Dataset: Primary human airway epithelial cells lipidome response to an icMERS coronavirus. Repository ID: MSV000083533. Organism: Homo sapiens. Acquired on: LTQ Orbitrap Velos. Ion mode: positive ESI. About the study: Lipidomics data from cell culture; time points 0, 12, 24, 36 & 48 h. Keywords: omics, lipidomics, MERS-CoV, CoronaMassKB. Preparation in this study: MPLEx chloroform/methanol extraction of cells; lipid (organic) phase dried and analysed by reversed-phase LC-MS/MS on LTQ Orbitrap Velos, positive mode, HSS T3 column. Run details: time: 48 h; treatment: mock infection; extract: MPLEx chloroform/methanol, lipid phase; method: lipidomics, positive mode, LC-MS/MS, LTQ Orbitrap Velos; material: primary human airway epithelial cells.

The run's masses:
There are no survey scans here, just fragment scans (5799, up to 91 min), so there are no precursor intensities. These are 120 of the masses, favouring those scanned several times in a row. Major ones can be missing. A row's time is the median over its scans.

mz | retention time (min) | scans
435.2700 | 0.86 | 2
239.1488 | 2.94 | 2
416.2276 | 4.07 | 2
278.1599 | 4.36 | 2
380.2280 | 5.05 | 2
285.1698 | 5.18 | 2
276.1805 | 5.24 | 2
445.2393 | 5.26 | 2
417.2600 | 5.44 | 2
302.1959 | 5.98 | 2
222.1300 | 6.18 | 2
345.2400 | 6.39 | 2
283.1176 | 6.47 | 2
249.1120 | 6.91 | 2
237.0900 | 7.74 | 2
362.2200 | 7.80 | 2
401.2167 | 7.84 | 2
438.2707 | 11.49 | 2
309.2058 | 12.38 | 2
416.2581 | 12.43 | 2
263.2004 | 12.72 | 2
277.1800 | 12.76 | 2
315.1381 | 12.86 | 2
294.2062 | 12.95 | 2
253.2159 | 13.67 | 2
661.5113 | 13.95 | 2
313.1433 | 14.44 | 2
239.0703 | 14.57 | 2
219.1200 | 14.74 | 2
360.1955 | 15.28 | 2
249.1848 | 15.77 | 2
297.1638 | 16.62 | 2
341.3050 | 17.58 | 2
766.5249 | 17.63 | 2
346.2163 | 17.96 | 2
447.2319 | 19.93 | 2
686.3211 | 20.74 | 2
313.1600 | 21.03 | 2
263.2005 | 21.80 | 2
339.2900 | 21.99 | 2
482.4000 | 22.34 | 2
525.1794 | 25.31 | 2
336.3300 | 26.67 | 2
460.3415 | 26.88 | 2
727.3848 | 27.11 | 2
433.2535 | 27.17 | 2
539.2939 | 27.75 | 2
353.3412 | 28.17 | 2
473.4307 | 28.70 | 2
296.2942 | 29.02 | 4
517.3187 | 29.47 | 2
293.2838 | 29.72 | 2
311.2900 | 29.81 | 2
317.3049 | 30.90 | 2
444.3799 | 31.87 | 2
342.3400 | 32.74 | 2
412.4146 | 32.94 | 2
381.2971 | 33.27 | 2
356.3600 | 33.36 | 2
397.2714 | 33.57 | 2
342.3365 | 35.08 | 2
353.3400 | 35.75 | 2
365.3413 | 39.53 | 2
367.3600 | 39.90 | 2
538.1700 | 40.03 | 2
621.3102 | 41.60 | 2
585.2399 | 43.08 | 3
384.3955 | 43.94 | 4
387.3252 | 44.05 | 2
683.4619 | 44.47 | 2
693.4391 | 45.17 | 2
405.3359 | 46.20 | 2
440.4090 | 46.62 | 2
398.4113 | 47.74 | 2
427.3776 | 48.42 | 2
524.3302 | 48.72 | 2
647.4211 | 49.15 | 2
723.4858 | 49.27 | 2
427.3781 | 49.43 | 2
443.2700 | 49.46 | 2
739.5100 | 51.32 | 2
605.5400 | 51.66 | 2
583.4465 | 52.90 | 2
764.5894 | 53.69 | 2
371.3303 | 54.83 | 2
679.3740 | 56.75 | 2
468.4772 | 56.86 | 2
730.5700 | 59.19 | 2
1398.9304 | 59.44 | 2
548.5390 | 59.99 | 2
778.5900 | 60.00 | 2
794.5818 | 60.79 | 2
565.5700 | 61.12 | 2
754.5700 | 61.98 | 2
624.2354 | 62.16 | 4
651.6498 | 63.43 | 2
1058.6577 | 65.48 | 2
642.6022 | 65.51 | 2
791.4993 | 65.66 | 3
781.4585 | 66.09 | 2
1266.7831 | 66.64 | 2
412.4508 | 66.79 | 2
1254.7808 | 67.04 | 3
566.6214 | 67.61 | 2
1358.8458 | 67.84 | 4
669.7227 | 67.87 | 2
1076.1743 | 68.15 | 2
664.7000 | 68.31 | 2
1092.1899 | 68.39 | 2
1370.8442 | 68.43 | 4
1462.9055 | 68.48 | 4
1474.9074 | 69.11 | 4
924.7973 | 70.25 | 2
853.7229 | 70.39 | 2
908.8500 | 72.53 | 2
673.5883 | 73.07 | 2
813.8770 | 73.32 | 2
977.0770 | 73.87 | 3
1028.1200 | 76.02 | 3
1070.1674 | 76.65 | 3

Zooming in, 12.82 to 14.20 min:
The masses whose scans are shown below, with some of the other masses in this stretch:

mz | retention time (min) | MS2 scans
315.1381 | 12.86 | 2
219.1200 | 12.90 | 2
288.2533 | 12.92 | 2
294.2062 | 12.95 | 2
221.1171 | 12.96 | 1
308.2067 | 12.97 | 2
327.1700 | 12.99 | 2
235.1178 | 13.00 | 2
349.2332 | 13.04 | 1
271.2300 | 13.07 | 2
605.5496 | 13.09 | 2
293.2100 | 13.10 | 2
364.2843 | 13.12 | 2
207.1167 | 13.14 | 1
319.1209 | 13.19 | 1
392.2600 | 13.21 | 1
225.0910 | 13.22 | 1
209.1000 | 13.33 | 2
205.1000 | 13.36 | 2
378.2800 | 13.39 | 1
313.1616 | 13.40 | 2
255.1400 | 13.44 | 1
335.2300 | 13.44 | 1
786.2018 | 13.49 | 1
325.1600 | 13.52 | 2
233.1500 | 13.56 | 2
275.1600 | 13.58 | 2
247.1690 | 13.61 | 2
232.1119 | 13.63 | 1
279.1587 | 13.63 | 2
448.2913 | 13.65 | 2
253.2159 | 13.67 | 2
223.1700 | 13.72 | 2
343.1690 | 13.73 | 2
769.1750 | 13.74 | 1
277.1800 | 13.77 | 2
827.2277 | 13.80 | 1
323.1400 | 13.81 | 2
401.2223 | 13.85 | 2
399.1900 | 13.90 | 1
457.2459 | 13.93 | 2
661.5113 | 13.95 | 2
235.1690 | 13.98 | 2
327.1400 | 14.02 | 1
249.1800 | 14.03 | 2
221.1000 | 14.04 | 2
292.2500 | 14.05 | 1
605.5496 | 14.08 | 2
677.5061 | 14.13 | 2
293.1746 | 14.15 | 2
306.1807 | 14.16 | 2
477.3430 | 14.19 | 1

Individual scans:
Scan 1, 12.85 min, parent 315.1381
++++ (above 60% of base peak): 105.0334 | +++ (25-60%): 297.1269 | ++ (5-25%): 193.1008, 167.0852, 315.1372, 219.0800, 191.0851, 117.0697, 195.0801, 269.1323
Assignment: C22H19O2+; most likely C22H18O2 as [M+H]+. No structure assigned. Confidence 0.86.
Chance of each structure for C22H18O2 [M+H]+:
- 0.46 1,2,4-triphenylbutane-1,4-dione, O=C(CC(C(=O)c1ccccc1)c1ccccc1)c1ccccc1
- 0.54 other

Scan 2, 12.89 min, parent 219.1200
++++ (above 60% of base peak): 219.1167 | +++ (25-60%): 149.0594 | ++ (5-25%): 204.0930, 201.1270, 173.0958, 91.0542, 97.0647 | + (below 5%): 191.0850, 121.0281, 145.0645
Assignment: Fragments with one fitting formula: 91.0542 C7H7+.

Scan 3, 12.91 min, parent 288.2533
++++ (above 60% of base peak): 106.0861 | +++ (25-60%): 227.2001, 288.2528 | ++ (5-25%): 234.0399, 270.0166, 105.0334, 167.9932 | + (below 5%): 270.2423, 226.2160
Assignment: [M+H]+ of C16H33NO3; a weak lead is Lauryl diethanolamide, CCCCCCCCCCCC(=O)N(CCO)CCO or something close to it. Confidence 0.63. Class: Fatty Acyls.

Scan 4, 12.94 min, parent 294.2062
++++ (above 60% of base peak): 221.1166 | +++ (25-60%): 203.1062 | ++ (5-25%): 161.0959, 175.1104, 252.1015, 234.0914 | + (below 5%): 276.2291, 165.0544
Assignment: Peaks explained: 221.1166 C13H17O3+, 161.0959 C11H13O+. C17H28NO3+; most likely C17H24O3 as [M+NH4]+. No structure assigned. Confidence 0.80. Class: Benzene and substituted derivatives.

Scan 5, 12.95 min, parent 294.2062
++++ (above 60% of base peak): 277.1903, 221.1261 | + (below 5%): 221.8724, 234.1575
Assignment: The ion is C17H28NO3+. A better scan would help confirm this. Some main peaks are unassigned, so the spectrum may be mixed.

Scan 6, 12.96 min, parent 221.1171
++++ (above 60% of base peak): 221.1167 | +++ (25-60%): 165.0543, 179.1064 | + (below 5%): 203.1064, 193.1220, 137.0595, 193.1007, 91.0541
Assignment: The ion is C13H17O3+. Confidence 1.00.

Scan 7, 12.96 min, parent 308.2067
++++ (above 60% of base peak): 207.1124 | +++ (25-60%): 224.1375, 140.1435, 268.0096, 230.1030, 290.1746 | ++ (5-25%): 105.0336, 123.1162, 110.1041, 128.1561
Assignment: Fragments with one fitting formula: 140.1435 C9H18N+.

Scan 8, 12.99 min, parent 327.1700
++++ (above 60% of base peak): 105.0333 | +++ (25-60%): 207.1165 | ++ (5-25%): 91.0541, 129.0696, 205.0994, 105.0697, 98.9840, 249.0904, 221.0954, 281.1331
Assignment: Tentative composition C19H23N2O3+. Confidence 0.88.

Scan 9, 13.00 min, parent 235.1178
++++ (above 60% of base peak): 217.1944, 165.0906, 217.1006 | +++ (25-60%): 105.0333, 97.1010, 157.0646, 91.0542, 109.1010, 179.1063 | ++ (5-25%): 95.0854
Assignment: Fragments with one fitting formula: 97.1010 C7H13+, 95.0854 C7H11+.

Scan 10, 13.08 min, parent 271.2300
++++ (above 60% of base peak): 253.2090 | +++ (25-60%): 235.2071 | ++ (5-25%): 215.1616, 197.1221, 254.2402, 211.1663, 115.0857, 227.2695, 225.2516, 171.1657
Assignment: Unassigned.

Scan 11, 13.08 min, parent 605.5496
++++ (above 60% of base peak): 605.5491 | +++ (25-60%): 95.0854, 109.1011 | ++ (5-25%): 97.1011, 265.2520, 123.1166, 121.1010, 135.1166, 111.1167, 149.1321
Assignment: C39H73O4+; most likely C39H74O5 as [M+H-H2O]+. No structure assigned. Confidence 0.95. Class: Glycerolipids.

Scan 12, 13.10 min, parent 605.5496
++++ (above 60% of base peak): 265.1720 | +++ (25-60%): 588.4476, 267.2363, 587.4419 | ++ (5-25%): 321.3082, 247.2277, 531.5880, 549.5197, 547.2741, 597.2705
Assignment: The ion is C39H73O4+. A better scan would help confirm this. Some main peaks are unassigned, so the spectrum may be mixed.

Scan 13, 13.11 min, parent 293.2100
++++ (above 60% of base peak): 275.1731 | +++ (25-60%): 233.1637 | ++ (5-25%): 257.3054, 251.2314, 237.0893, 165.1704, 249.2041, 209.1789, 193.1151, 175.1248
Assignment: Tentative composition C18H29O3+. A better scan would help confirm this. Some main peaks are unassigned, so the spectrum may be mixed.

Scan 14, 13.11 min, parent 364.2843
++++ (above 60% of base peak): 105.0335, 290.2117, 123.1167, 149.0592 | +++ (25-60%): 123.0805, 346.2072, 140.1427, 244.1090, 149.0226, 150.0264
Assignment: The ion is C22H38NO3+. Confidence 0.96.

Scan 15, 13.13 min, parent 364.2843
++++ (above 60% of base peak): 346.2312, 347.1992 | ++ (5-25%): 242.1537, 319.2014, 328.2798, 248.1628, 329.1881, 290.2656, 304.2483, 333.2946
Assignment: Tentative composition C22H38NO3+. Some main peaks are unassigned, so the spectrum may be mixed.

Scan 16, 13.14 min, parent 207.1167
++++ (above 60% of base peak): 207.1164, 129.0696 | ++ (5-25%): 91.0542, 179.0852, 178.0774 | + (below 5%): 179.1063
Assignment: The ion is C16H15+. Confidence 1.00.

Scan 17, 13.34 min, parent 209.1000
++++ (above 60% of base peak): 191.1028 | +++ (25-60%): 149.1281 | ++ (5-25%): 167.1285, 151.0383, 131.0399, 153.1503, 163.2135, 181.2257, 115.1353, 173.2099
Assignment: Not annotated.

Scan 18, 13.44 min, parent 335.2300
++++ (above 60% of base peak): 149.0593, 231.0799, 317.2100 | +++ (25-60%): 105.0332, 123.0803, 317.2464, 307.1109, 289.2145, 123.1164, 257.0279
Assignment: Fragments with one fitting formula: 123.1164 C9H15+, 123.0803 C8H11O+.

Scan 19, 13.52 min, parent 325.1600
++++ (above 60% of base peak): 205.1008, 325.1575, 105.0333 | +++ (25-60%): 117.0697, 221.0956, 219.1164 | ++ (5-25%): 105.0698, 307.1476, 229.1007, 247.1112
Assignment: The ion is C24H21O+. Confidence 0.95.

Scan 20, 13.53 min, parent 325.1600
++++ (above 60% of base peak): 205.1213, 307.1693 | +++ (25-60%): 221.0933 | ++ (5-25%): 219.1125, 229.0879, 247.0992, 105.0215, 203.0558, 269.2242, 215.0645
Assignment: The ion is C24H21O+. A better scan would help confirm this. Some main peaks are unassigned, so the spectrum may be mixed.

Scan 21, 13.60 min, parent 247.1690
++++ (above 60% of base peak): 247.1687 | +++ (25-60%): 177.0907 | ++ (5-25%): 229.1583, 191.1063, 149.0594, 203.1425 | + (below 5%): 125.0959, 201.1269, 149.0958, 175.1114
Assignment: Assigned product ions: 229.1583 C16H21O+, 177.0907 C11H13O2+. The ion is C16H23O2+. Confidence 1.00.

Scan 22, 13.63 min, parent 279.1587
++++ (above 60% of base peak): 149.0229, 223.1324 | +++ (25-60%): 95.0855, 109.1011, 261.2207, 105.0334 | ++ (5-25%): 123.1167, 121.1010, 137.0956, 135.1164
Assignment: Assigned ions: 223.1324 C13H19O3+, 149.0229 C8H5O3+, 95.0855 C7H11+. C16H23O4+; most likely C16H22O4 as [M+H]+. No structure assigned. Confidence 1.00.
Chance of each structure for C16H22O4 [M+H]+:
- 0.15 Dibutyl phthalate, CCCCOC(=O)c1ccccc1C(=O)OCCCC
- 0.05 Octyl hydrogen phthalate, CCCCCCCCOC(=O)c1ccccc1C(=O)O
- 0.80 other

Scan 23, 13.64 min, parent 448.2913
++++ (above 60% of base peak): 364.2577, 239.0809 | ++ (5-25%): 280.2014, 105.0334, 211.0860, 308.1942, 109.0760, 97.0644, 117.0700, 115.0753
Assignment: Fragments with one fitting formula: 117.0700 C9H9+, 115.0753 C6H11O2+, 109.0760 C6H9N2+.

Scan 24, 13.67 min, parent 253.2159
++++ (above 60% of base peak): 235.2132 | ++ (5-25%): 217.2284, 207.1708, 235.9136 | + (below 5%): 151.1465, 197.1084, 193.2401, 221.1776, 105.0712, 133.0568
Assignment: The ion is C16H29O2+. A better scan would help confirm this. Some main peaks are unassigned, so the spectrum may be mixed.

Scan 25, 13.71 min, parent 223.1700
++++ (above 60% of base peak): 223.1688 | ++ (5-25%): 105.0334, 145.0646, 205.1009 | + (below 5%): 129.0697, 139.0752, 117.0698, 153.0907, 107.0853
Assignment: No confident match or formula.

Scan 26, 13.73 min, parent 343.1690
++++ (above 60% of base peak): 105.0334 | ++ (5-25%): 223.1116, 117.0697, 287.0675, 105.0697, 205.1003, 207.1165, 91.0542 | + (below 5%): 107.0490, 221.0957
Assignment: Tentative composition C24H23O2+. Confidence 0.75.

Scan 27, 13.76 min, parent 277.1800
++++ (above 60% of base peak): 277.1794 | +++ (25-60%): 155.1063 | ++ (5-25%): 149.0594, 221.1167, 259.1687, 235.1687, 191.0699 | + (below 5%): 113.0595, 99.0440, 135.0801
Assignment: Fragments: 221.1167 C13H17O3+, 155.1063 C9H15O2+, 149.0594 C9H9O2+. The ion is C17H25O3+. Confidence 0.98.

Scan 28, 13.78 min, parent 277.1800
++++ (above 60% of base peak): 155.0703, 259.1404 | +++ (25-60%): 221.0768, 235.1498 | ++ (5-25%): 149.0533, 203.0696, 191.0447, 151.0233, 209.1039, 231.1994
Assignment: Tentative composition C17H25O3+. Some main peaks are unassigned, so the spectrum may be mixed.

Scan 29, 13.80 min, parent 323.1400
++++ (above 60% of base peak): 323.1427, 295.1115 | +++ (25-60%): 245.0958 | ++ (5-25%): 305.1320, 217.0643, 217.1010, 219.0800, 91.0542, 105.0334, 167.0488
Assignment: Tentative composition C24H19O+. Confidence 0.77.

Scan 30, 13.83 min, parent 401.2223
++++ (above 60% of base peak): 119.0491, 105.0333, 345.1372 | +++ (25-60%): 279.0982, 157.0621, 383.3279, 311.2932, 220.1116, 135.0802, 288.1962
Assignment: Not annotated.

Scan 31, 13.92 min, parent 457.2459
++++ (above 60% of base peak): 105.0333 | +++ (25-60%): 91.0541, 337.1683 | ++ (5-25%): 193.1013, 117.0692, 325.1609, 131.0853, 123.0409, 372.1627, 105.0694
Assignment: Fragments with one fitting formula: 131.0853 C10H11+, 117.0692 C9H9+, 105.0694 C8H9+, 91.0541 C7H7+. Often a marker: 91.0541 (benzyl or tropylium); isomers are possible.

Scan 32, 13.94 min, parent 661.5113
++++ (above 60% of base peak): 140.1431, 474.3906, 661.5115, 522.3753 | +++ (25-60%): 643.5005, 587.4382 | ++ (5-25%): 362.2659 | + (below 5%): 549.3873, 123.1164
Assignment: Formula candidates: C34H69N4O8+ 0.24; C37H70N2NaO6+ 0.11. Mass differences fit H2O to 643.5005. Fragments with one fitting formula: 140.1431 C9H18N+.

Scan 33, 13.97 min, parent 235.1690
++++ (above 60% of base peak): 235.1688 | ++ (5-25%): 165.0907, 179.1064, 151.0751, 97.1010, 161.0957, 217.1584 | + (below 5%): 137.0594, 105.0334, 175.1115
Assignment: Fragments: 179.1064 C11H15O2+, 165.0907 C10H13O2+, 151.0751 C9H11O2+. The ion is C15H23O2+. Confidence 1.00.

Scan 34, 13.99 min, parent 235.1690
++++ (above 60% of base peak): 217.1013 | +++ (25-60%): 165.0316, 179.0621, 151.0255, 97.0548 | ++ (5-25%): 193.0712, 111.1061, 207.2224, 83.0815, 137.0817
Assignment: The ion is C15H23O2+. A better scan would help confirm this. Some main peaks are unassigned, so the spectrum may be mixed.

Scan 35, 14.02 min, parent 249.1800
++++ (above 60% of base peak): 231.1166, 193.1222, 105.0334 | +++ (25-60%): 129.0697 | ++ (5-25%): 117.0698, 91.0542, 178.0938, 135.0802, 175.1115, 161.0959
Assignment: No confident match or formula.

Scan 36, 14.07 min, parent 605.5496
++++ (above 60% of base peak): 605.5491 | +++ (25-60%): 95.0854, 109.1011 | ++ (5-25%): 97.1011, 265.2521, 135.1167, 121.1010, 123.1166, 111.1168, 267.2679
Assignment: Peaks explained: 109.1011 C8H13+, 95.0854 C7H11+. The ion is C39H73O4+. Confidence 1.00. Class: Glycerolipids.

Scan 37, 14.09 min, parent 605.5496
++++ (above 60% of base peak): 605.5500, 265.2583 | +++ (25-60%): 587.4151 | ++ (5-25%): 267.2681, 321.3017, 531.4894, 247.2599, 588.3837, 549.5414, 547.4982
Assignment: Tentative composition C39H73O4+.

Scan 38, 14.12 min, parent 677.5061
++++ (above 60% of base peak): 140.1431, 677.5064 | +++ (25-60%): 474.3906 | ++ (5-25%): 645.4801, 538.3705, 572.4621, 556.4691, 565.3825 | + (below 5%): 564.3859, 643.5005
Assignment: Mass differences fit CH4O to 645.4801. Fragments with one fitting formula: 140.1431 C9H18N+.

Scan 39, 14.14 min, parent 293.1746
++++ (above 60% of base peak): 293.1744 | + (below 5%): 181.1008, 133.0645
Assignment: The ion is C17H25O4+. A better scan would help confirm this. Confidence 0.90.

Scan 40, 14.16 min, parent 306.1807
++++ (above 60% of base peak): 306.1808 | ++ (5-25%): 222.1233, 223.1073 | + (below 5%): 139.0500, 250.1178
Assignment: C16H24N3O3+; most likely C16H23N3O3 as [M+H]+. No structure assigned. Confidence 0.75.

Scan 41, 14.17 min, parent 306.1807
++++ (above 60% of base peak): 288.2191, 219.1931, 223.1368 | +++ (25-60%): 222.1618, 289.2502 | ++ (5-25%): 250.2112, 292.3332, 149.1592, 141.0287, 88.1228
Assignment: Tentative composition C16H24N3O3+. A better scan would help confirm this. Some main peaks are unassigned, so the spectrum may be mixed.

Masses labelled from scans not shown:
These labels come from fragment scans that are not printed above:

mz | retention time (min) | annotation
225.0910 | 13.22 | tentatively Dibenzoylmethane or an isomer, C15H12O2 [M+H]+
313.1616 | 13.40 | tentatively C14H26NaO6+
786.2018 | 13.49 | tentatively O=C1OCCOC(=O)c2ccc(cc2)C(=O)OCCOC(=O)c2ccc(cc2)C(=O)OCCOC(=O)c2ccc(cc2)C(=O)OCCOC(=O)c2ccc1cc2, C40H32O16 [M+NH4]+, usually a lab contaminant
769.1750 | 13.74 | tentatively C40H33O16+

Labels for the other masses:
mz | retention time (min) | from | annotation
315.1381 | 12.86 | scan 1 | probably C22H18O2 [M+H]+
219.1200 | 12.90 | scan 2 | unassigned
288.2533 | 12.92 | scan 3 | tentatively Lauryl diethanolamide or an isomer, C16H33NO3 [M+H]+, usually a lab contaminant
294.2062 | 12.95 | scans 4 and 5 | probably C17H24O3 [M+NH4]+
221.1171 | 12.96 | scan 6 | C13H17O3+
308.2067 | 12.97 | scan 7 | unassigned
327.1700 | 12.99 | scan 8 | tentatively C19H23N2O3+
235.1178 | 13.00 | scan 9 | unassigned
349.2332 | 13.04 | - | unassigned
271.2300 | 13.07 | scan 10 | unassigned
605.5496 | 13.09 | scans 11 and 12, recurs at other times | probably C39H74O5 [M+H-H2O]+ (perhaps background, or a peak's tail)
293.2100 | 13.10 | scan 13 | tentatively C18H29O3+ (the spectrum may be mixed)
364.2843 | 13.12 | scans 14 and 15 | C22H38NO3+
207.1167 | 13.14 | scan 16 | C16H15+
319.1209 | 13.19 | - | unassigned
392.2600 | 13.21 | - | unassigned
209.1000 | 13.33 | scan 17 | unassigned
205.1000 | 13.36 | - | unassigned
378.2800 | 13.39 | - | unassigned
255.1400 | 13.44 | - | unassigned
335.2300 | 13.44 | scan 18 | unassigned
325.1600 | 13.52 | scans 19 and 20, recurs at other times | C24H21O+ (perhaps background, or a peak's tail)
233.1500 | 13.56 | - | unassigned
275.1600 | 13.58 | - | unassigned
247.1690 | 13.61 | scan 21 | C16H23O2+
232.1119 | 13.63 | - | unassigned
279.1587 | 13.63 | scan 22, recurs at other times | probably C16H22O4 [M+H]+ (perhaps background, or a peak's tail)
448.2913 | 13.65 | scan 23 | unassigned
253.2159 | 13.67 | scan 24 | probably C16H29O2+ (the spectrum may be mixed)
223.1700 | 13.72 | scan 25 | unassigned
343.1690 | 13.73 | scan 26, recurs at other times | tentatively C24H23O2+ (perhaps background, or a peak's tail)
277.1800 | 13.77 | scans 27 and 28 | C17H25O3+
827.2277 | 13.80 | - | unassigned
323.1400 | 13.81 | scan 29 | tentatively C24H19O+
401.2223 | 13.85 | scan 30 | unassigned
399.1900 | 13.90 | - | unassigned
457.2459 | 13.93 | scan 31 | unassigned
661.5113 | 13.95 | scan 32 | unassigned
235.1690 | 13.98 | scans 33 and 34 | C15H23O2+
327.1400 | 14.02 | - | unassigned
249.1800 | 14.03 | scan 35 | unassigned
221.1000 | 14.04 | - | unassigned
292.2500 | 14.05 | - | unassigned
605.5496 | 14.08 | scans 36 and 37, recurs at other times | C39H73O4+ (perhaps background, or a peak's tail)
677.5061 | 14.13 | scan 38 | unassigned
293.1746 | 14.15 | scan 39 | probably C17H25O4+
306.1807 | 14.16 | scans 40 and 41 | probably C16H23N3O3 [M+H]+
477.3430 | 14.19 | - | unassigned